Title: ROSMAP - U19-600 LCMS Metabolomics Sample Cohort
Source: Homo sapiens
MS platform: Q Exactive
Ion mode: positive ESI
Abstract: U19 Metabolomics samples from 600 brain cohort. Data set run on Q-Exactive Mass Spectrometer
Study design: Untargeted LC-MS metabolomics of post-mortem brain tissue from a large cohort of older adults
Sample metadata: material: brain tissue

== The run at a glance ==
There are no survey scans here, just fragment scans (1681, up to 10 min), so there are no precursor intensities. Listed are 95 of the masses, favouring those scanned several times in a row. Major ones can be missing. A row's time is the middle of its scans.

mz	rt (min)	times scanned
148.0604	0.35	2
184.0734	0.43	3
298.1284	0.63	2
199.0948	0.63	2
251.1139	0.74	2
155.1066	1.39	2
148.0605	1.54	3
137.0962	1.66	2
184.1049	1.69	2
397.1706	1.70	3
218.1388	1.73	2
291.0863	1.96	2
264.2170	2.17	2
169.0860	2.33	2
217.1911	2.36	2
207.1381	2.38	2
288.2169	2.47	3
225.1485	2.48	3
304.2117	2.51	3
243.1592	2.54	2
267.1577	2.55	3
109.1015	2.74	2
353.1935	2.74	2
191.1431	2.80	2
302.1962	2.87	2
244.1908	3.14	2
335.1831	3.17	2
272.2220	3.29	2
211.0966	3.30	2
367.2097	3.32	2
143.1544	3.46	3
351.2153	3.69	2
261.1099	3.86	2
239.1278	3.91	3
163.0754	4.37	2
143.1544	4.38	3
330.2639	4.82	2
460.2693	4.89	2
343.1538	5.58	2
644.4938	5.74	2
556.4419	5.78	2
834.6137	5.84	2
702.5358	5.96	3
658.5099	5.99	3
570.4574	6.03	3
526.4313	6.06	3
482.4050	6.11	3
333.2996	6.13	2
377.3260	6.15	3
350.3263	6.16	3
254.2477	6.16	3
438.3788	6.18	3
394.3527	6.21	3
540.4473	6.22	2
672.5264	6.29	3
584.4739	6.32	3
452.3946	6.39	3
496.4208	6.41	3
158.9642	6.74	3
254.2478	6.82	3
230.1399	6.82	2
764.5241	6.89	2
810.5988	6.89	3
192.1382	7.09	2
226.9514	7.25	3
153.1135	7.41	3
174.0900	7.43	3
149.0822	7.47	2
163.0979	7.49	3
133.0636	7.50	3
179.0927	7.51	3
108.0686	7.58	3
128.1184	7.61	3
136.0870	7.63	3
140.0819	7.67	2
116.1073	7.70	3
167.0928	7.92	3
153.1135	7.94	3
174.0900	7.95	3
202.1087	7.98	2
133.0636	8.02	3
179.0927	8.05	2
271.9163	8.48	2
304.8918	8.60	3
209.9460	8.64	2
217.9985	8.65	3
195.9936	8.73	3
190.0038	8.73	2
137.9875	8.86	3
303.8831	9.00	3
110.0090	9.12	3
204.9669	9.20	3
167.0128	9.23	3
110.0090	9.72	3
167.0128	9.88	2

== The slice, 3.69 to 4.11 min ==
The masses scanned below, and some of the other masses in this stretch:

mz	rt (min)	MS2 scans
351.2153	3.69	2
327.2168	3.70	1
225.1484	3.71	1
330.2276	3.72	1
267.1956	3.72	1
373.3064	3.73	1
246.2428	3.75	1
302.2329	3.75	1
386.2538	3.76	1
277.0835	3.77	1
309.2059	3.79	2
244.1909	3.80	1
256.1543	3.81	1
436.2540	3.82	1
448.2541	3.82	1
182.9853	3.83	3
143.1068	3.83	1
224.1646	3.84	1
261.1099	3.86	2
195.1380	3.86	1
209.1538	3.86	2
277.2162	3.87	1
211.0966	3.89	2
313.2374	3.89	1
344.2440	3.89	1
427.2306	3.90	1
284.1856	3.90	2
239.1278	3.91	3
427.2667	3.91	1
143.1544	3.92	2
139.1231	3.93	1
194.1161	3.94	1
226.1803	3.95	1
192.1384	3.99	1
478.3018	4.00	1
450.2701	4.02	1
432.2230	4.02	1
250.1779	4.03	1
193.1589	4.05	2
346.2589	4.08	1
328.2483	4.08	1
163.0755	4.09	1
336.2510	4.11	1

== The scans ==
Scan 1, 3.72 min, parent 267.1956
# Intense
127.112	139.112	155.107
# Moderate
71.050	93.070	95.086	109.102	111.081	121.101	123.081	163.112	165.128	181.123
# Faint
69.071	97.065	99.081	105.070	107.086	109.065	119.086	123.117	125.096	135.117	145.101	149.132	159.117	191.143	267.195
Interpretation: Likely formula C16H26O3 ([M+H]+, ion C16H27O3+). Estimated probability 0.75.
Fragment ions:
267.195 precursor
191.143 C13H19O+ (loss of C3H8O2)
181.123 C11H17O2+ (loss of C5H10O)
165.128 C11H17O+
163.112 C11H15O+
155.107 C9H15O2+
149.132 C11H17+
145.101 C11H13+
139.112 C9H15O+
135.117 C10H15+
127.112 C8H15O+
125.096 C8H13O+
123.117 C9H15+
123.081 C8H11O+
121.101 C9H13+
119.086 C9H11+
111.081 C7H11O+
109.102 C8H13+
109.065 C7H9O+
107.086 C8H11+
105.070 C8H9+
99.081 C6H11O+
97.065 C6H9O+
95.086 C7H11+
93.070 C7H9+
71.050 C4H7O+
69.071 C5H9+

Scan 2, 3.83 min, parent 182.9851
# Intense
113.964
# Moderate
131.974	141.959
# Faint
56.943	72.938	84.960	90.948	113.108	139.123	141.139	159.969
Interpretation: Reads as inorganic or metal-containing ion. Estimated probability 0.80.

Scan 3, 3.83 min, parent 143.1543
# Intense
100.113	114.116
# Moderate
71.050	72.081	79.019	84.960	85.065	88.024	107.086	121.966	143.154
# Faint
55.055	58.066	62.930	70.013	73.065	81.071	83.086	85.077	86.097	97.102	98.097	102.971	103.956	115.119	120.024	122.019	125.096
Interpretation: Likely formula C8H18N2 ([M+H]+, ion C8H19N2+). Some main peaks are unassigned, so the spectrum may be mixed.

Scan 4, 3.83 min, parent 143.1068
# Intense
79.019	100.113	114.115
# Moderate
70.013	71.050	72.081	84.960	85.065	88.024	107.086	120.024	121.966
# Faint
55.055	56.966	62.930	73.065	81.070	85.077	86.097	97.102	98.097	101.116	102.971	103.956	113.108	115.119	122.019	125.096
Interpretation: Likely formula C8H14O2 ([M+H]+, ion C8H15O2+). Some main peaks are unassigned, so the spectrum may be mixed.

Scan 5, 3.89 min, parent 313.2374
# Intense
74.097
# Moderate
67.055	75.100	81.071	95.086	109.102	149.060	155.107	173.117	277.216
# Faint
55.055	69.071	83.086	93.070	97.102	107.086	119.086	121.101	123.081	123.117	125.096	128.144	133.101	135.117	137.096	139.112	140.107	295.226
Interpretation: Likely formula C18H32O4 ([M+H]+, ion C18H33O4+). Estimated probability 0.79.
Fragment ions:
173.117 C9H17O3+
155.107 C9H15O2+
149.060 C9H9O2+
139.112 C9H15O+
137.096 C9H13O+
135.117 C10H15+
133.101 C10H13+
125.096 C8H13O+
123.117 C9H15+
123.081 C8H11O+
121.101 C9H13+
119.086 C9H11+
109.102 C8H13+
107.086 C8H11+
97.102 C7H13+
95.086 C7H11+
93.070 C7H9+
83.086 C6H11+
81.071 C6H9+
69.071 C5H9+
67.055 C5H7+
55.055 C4H7+

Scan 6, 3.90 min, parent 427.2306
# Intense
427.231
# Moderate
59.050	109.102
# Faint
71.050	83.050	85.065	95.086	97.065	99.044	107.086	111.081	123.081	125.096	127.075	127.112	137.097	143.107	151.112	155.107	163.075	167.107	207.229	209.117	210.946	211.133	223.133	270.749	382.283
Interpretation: Likely formula C20H36O8 ([M+Na]+, ion C20H36NaO8+). This scan alone may not settle the call. Estimated probability 0.86.
Fragment ions:
427.231 precursor
223.133 C13H19O3+
211.133 C12H19O3+
209.117 C12H17O3+
167.107 C10H15O2+
163.075 C10H11O2+
155.107 C9H15O2+
151.112 C10H15O+
143.107 C8H15O2+
137.097 C9H13O+
127.112 C8H15O+
127.075 C7H11O2+
125.096 C8H13O+
123.081 C8H11O+
111.081 C7H11O+
109.102 C8H13+
107.086 C8H11+
99.044 C5H7O2+
97.065 C6H9O+
95.086 C7H11+
85.065 C5H9O+
83.050 C5H7O+
71.050 C4H7O+
59.050 C3H7O+

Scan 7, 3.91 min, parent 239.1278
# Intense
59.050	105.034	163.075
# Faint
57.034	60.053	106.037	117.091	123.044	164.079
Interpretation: Likely formula C13H18O4 ([M+H]+, ion C13H19O4+). Estimated probability 0.99. Likely class: Benzene and substituted derivatives.
Fragment ions:
163.075 C10H11O2+ (loss of C3H8O2)
105.034 C7H5O+
59.050 C3H7O+
57.034 C3H5O+
Candidates for C13H18O4 [M+H]+, with the chance of each:
1-(1-hydroxypropan-2-yloxy)propan-2-yl benzoate, CC(CO)OCC(C)OC(=O)c1ccccc1 5%
3-(3-hydroxypropoxy)propyl benzoate, O=C(OCCCOCCCO)c1ccccc1 4%
1-(2-hydroxypropoxy)propan-2-yl benzoate, CC(O)COCC(C)OC(=O)c1ccccc1 3%
not listed 88%

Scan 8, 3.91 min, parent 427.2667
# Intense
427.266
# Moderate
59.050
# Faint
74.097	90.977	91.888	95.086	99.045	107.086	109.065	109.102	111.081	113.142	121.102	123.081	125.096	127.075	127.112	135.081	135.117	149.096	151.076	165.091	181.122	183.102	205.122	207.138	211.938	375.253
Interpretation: Likely formula C21H40O7 ([M+Na]+, ion C21H40NaO7+). This ion alone may not settle the call. Estimated probability 0.87.
Fragment ions:
427.266 precursor
207.138 C13H19O2+
205.122 C13H17O2+
183.102 C10H15O3+
181.122 C11H17O2+
165.091 C10H13O2+
151.076 C9H11O2+
149.096 C10H13O+
135.117 C10H15+
135.081 C9H11O+
127.112 C8H15O+
127.075 C7H11O2+
125.096 C8H13O+
123.081 C8H11O+
121.102 C9H13+
111.081 C7H11O+
109.102 C8H13+
109.065 C7H9O+
107.086 C8H11+
99.045 C5H7O2+
95.086 C7H11+
59.050 C3H7O+

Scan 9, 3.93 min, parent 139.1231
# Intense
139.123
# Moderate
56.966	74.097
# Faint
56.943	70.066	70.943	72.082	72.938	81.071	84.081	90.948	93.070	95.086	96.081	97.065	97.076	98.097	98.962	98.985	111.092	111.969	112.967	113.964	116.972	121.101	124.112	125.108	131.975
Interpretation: Tentative composition C8H15N2+. The call may need more than this one scan. Estimated probability 0.73.
Fragment ions:
139.123 precursor
125.108 C7H13N2+ (loss of CH2)
111.092 C6H11N2+ (loss of C2H4)
98.097 C6H12N+ (loss of C2H3N)
97.076 C5H9N2+ (loss of C3H6)
96.081 C6H10N+ (loss of C2H5N)
95.086 C7H11+ (loss of CH4N2)
93.070 C7H9+ (loss of CH6N2)
84.081 C5H10N+ (loss of C3H5N)
81.071 C6H9+ (loss of C2H6N2)
74.097 C4H12N+ (loss of C4H3N)
72.082 C4H10N+ (loss of C4H5N)
70.066 C4H8N+ (loss of C4H7N)

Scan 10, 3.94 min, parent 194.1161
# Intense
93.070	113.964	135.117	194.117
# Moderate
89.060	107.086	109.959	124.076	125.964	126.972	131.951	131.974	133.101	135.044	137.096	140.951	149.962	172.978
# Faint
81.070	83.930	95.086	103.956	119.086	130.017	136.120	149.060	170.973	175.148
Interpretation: Reads as inorganic or metal-containing ion. This scan alone may not settle the call. Estimated probability 0.71.

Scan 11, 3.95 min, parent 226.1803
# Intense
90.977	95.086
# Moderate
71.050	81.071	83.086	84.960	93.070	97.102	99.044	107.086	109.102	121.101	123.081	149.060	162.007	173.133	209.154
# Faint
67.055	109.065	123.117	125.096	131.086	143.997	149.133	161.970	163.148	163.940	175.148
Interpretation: Ion formula C13H24NO2+; adduct and structure open. Estimated probability 0.96.
Fragment ions:
209.154 C13H21O2+ (loss of NH3)
173.133 C13H17+ (loss of 2 H2O + NH3)
163.148 C12H19+ (loss of CH5NO2)
149.133 C11H17+ (loss of C2H7NO2)
131.086 C10H11+
125.096 C8H13O+
123.117 C9H15+
123.081 C8H11O+
121.101 C9H13+
109.102 C8H13+
109.065 C7H9O+
107.086 C8H11+
99.044 C5H7O2+
97.102 C7H13+
95.086 C7H11+
93.070 C7H9+
83.086 C6H11+
81.071 C6H9+
71.050 C4H7O+
67.055 C5H7+

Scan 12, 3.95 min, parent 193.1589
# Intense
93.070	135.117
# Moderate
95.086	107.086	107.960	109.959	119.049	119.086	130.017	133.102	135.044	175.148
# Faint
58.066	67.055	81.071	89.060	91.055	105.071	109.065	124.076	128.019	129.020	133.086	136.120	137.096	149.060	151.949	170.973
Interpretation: Ion formula C13H21O+; adduct and structure open. Estimated probability 0.99.
Fragment ions:
175.148 C13H19+ (loss of H2O)
137.096 C9H13O+ (loss of C4H8)
135.117 C10H15+ (loss of C3H6O)
133.102 C10H13+ (loss of C3H8O)
119.086 C9H11+ (loss of C4H10O)
109.065 C7H9O+ (loss of C6H12)
107.086 C8H11+ (loss of C5H10O)
105.071 C8H9+ (loss of C5H12O)
95.086 C7H11+ (loss of C6H10O)
93.070 C7H9+
91.055 C7H7+
81.071 C6H9+
67.055 C5H7+
Candidates for C13H20O [M+H]+, with the chance of each:
Ionone, CC(=O)C=CC1C(C)=CCCC1(C)C 25%
4-(6,6-dimethyl-2-bicyclo[3.1.1]hept-2-enyl)butan-2-one, CC(=O)CCC1=CCC2CC1C2(C)C 15%
beta-ionone, CC(=O)C=CC1=C(C)CCCC1(C)C 12%
.beta.-Pinene, 3-(acetylmethyl)-, C=C1C(CC(C)=O)CC2CC1C2(C)C 4%
Myrac aldehyde, CC(C)=CCCC1=CCC(C=O)CC1 4%
not listed 40%

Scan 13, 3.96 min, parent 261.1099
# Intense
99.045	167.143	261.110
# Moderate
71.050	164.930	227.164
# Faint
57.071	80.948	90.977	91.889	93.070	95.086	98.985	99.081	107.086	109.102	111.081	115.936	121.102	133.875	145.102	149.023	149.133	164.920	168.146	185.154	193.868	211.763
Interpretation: Elutes with scan 7, and together they fit one molecule, C13H18O4, as [M+H]+ there and [M+Na]+ here. That would make the ion C13H18NaO4+.

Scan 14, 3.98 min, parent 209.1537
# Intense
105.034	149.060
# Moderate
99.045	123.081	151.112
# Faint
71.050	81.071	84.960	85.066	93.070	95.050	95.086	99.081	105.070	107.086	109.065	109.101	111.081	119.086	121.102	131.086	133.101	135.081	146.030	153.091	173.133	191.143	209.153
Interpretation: Likely formula C13H20O2 ([M+H]+, ion C13H21O2+). Estimated probability 0.84.
Fragment ions:
209.153 precursor
173.133 C13H17+ (loss of 2 H2O)
153.091 C9H13O2+ (loss of C4H8)
151.112 C10H15O+ (loss of C3H6O)
135.081 C9H11O+ (loss of C4H10O)
133.101 C10H13+ (loss of C3H8O2)
131.086 C10H11+
123.081 C8H11O+ (loss of C5H10O)
121.102 C9H13+ (loss of C4H8O2)
119.086 C9H11+ (loss of C4H10O2)
111.081 C7H11O+ (loss of C6H10O)
109.101 C8H13+
109.065 C7H9O+
107.086 C8H11+
105.070 C8H9+
105.034 C7H5O+
99.081 C6H11O+
99.045 C5H7O2+
95.086 C7H11+
95.050 C6H7O+
93.070 C7H9+
85.066 C5H9O+
81.071 C6H9+
71.050 C4H7O+
Candidates for C13H20O2 [M+H]+, with the chance of each:
CC(=O)C=CC12OC1(C)CCCC2(C)C 12%
CC1=CC(=O)CC(C)(C)C1C=CC(C)O 6%
not listed 82%

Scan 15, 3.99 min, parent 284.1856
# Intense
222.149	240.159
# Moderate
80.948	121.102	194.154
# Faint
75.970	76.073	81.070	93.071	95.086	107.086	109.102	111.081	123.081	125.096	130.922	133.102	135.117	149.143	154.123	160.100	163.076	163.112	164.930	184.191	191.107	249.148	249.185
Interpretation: Ion formula C15H26NO4+; adduct and structure open. Estimated probability 0.99.
Fragment ions:
249.148 C15H21O3+ (loss of H2O + NH3)
240.159 C13H22NO3+ (loss of C2H4O)
222.149 C13H20NO2+ (loss of C2H6O2)
194.154 C12H20NO+ (loss of C3H6O3)
191.107 C12H15O2+
163.112 C11H15O+
154.123 C9H16NO+
135.117 C10H15+
133.102 C10H13+
125.096 C8H13O+
123.081 C8H11O+
121.102 C9H13+
111.081 C7H11O+
109.102 C8H13+
107.086 C8H11+
95.086 C7H11+
93.071 C7H9+
81.070 C6H9+

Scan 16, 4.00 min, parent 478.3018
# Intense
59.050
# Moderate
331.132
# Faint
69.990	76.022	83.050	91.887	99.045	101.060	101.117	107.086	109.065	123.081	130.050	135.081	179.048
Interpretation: Small ions: 135.081 C9H11O+, 130.050 C5H8NO3+, 123.081 C8H11O+, 109.065 C7H9O+, 107.086 C8H11+, 101.060 C5H9O2+, 99.045 C5H7O2+, 83.050 C5H7O+.

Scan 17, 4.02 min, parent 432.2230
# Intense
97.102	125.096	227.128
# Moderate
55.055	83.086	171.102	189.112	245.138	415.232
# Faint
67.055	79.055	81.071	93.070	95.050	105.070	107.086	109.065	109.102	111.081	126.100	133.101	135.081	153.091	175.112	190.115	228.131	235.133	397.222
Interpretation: Likely formula C20H30O9 ([M+NH4]+, ion C20H34NO9+). This scan alone may not settle the call. Estimated probability 0.91.
Fragment ions:
245.138 C12H21O5+
235.133 C14H19O3+
227.128 C12H19O4+
189.112 C9H17O4+
175.112 C12H15O+
171.102 C9H15O3+
153.091 C9H13O2+
135.081 C9H11O+
133.101 C10H13+
125.096 C8H13O+
111.081 C7H11O+
109.102 C8H13+
107.086 C8H11+
97.102 C7H13+
93.070 C7H9+
83.086 C6H11+
81.071 C6H9+
79.055 C6H7+
67.055 C5H7+
55.055 C4H7+

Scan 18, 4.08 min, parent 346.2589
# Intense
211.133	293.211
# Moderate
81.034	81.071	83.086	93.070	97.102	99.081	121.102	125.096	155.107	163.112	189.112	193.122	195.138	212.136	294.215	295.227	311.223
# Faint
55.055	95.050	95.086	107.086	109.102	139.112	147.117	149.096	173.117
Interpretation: Likely formula C18H32O5 ([M+NH4]+, ion C18H36NO5+). Estimated probability 0.97.
Fragment ions:
311.223 C18H31O4+ (loss of H2O + NH3)
293.211 C18H29O3+ (loss of 2 H2O + NH3)
189.112 C9H17O4+
173.117 C9H17O3+
163.112 C11H15O+
155.107 C9H15O2+
149.096 C10H13O+
147.117 C11H15+
139.112 C9H15O+
125.096 C8H13O+
121.102 C9H13+
109.102 C8H13+
107.086 C8H11+
99.081 C6H11O+
97.102 C7H13+
95.086 C7H11+
95.050 C6H7O+
93.070 C7H9+
83.086 C6H11+
81.071 C6H9+
81.034 C5H5O+
55.055 C4H7+

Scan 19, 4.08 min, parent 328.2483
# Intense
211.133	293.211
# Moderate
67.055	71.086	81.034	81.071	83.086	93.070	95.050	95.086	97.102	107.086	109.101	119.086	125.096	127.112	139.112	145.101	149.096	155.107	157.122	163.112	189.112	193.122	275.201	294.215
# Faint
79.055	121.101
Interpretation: Tentative composition C18H34NO4+. Estimated probability 0.84.
Fragment ions:
293.211 C18H29O3+ (loss of H2O + NH3)
275.201 C18H27O2+ (loss of 2 H2O + NH3)
211.133 C12H19O3+
189.112 C9H17O4+
163.112 C11H15O+
157.122 C9H17O2+
155.107 C9H15O2+
149.096 C10H13O+
145.101 C11H13+
139.112 C9H15O+
127.112 C8H15O+
125.096 C8H13O+
121.101 C9H13+
119.086 C9H11+
109.101 C8H13+
107.086 C8H11+
97.102 C7H13+
95.086 C7H11+
95.050 C6H7O+
93.070 C7H9+
83.086 C6H11+
81.071 C6H9+
81.034 C5H5O+
79.055 C6H7+
71.086 C5H11+
67.055 C5H7+
Candidates for C18H33NO4 [M+H]+, with the chance of each:
Curvularide E, CCC1CC(C)C(C(C)(O)C=CC(=O)NC(CO)C(C)CC)O1 13%
not listed 87%

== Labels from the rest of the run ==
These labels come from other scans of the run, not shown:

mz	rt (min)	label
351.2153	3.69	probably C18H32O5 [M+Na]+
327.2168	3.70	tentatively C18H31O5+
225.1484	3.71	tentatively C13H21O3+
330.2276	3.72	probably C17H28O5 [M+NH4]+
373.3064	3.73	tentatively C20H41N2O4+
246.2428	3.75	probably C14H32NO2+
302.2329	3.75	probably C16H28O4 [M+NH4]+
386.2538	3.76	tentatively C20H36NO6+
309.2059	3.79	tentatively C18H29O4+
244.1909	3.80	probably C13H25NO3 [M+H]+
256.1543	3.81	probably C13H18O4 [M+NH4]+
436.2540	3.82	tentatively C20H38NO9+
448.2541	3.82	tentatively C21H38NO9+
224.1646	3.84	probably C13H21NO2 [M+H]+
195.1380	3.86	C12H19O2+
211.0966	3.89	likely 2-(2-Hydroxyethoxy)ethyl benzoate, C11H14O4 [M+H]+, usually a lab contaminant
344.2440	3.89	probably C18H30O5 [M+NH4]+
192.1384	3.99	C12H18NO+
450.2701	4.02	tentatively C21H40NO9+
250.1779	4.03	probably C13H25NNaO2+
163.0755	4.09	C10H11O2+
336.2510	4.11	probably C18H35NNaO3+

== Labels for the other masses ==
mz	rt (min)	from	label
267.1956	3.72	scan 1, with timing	probably [M+H-H2O]+ of the molecule that gives 302.2329 (C16H28O4)
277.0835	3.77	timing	probably [M+K]+ of the molecule that gives 256.1543 (C13H18O4)
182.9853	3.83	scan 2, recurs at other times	probably an inorganic or metal-containing ion (perhaps background, or a peak's tail)
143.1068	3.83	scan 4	probably C8H14O2 [M+H]+ (the spectrum may be mixed)
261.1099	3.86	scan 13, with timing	probably [M+Na]+ of the molecule that gives 239.1278 (C13H18O4)
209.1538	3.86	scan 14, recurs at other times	probably C13H20O2 [M+H]+ (perhaps background, or a peak's tail)
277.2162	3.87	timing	probably [M+H-2H2O]+ of the molecule that gives 313.2374 (C18H32O4)
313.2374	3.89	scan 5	probably C18H32O4 [M+H]+
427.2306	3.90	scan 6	probably C20H36O8 [M+Na]+
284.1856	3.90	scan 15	C15H26NO4+
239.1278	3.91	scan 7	probably C13H18O4 [M+H]+
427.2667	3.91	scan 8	probably C21H40O7 [M+Na]+
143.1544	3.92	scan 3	probably C8H18N2 [M+H]+ (the spectrum may be mixed)
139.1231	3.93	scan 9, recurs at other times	tentatively C8H15N2+ (perhaps background, or a peak's tail)
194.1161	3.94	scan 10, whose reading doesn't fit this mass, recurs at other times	unknown (perhaps background, or a peak's tail)
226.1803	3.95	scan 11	C13H24NO2+
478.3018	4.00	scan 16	unknown
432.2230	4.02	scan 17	probably C20H30O9 [M+NH4]+
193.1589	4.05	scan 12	C13H21O+
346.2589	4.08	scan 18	probably C18H32O5 [M+NH4]+
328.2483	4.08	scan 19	tentatively C18H34NO4+

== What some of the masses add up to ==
- At 3.75 min, 2 masses probably come from one molecule, C16H28O4: 302.2329 [M+NH4]+ and 267.1956 [M+H-H2O]+.
- At 3.81 min, 2 masses probably come from one molecule, C13H18O4: 256.1543 [M+NH4]+ and 277.0835 [M+K]+.
- At 3.89 min, 2 masses probably come from one molecule, C18H32O4: 313.2374 [M+H]+ and 277.2162 [M+H-2H2O]+.
- At 3.91 min, 2 masses probably come from one molecule, C13H18O4: 239.1278 [M+H]+ and 261.1099 [M+Na]+.